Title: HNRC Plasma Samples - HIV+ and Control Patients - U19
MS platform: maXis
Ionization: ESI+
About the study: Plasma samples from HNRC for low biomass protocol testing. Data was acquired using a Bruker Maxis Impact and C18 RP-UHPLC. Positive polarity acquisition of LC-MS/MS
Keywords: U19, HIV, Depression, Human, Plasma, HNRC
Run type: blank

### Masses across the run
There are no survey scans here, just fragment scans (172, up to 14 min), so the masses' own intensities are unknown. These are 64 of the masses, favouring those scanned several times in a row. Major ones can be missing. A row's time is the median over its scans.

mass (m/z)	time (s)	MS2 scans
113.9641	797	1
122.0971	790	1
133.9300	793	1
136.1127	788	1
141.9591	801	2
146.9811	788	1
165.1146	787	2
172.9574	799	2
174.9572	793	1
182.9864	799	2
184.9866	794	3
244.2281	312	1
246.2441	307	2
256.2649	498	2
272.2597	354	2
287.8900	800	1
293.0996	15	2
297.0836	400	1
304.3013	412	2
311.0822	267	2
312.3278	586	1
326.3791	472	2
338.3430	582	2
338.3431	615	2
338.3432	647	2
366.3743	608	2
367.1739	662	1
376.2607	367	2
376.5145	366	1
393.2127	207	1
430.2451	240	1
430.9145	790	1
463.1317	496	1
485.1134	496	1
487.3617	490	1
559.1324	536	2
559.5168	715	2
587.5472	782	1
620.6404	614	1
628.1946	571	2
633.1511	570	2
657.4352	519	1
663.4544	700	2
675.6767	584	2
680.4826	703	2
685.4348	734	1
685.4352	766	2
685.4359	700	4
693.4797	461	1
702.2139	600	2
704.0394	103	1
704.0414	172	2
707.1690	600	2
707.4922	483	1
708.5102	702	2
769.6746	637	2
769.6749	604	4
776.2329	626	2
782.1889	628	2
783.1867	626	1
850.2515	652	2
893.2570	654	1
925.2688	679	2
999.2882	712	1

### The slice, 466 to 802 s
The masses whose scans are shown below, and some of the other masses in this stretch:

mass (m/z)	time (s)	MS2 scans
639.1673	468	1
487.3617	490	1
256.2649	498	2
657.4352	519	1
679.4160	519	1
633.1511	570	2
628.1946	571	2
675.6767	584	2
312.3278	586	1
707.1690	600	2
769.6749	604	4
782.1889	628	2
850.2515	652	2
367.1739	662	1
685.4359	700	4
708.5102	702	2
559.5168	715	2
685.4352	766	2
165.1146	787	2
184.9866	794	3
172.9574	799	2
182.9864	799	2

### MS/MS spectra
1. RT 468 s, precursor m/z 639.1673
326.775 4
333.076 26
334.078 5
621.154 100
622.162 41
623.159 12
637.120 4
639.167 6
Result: Mass differences fit H2O to 621.154. Candidate ion formulas, none certain: C39H27O9+ 0.32. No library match.

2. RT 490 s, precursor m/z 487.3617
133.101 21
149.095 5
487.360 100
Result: Likely formula C25H52O7 ([M+Na]+, ion C25H52NaO7+). Likely class: Organooxygen compounds. This ion alone may not settle the call.
Assigned peaks: m/z 133.101 C10H13+ | m/z 487.360 precursor

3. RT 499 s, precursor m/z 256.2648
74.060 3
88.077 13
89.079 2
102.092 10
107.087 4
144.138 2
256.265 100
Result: Ion formula C16H34NO+; adduct and structure open. This scan alone may not settle the call.

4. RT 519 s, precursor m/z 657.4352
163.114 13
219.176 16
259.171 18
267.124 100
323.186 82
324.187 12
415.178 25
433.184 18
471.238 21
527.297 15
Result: [M+H]+ of C39H60O8; best candidate, uncertain: CC(C)(C)c1cc(CCC(=O)OCC(CO)(CO)COC(=O)CCc2cc(C(C)(C)C)c(O)c(C(C)(C)C)c2)cc(C(C)(C)C)c1O. Likely class: Benzene and substituted derivatives.
Assigned peaks: m/z 219.176 C15H23O+ | m/z 267.124 C14H19O5+ | m/z 323.186 C18H27O5+ | m/z 433.184 C23H29O8+ | m/z 471.238 C27H35O7+
Candidates for C39H60O8 [M+H]+, with the chance of each: CC(C)(C)c1cc(CCC(=O)OCC(CO)(CO)COC(=O)CCc2cc(C(C)(C)C)c(O)c(C(C)(C)C)c2)cc(C(C)(C)C)c1O: 0.64 | CC(C)(C)c1cc(CCC(=O)OCC(C)(COC(=O)CCc2cc(C(C)(C)C)c(O)c(C(C)(C)C)c2)C(O)O)cc(C(C)(C)C)c1O: 0.07 | something else: 0.29

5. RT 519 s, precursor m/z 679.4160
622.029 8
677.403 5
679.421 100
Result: Comes out with scan 4, and the two masses fit one molecule, C39H60O8, as [M+H]+ there and [M+Na]+ here. The ion is then C39H60NaO8+.

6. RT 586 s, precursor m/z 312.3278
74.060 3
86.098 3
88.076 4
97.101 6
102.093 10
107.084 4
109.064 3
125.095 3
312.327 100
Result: Ion formula probably C20H42NO+.

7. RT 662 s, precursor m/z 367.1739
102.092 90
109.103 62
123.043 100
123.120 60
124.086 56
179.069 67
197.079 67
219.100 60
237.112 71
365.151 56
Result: Ion formula probably C17H28NaO7+. The call may need more than this one scan.

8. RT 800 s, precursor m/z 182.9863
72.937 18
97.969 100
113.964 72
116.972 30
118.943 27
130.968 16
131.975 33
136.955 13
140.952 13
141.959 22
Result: Reads as inorganic or metal-containing ion.

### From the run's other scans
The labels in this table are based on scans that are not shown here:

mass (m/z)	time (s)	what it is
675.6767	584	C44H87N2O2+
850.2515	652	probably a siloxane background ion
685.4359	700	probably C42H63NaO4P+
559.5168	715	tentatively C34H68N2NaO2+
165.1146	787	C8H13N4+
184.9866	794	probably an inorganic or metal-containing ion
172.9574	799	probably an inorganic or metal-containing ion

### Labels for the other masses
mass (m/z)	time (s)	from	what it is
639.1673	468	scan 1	not assigned
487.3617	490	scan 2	probably C25H52O7 [M+Na]+
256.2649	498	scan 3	probably C16H34NO+
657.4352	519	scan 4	tentatively CC(C)(C)c1cc(CCC(=O)OCC(CO)(CO)COC(=O)CCc2cc(C(C)(C)C)c(O)c(C(C)(C)C)c2)cc(C(C)(C)C)c1O, C39H60O8 [M+H]+, usually a lab contaminant
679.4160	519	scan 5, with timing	probably [M+Na]+ of the molecule that gives 657.4352 (C39H60O8), usually a lab contaminant
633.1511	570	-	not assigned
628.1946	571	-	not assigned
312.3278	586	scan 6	tentatively C20H42NO+
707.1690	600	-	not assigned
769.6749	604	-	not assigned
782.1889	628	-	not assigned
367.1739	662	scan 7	tentatively C17H28NaO7+
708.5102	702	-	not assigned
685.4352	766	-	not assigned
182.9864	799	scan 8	probably an inorganic or metal-containing ion

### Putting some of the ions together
- At 519 s, 2 masses probably come from one molecule, tentatively CC(C)(C)c1cc(CCC(=O)OCC(CO)(CO)COC(=O)CCc2cc(C(C)(C)C)c(O)c(C(C)(C)C)c2)cc(C(C)(C)C)c1O (C39H60O8), usually a lab contaminant: 657.4352 [M+H]+ and 679.4160 [M+Na]+.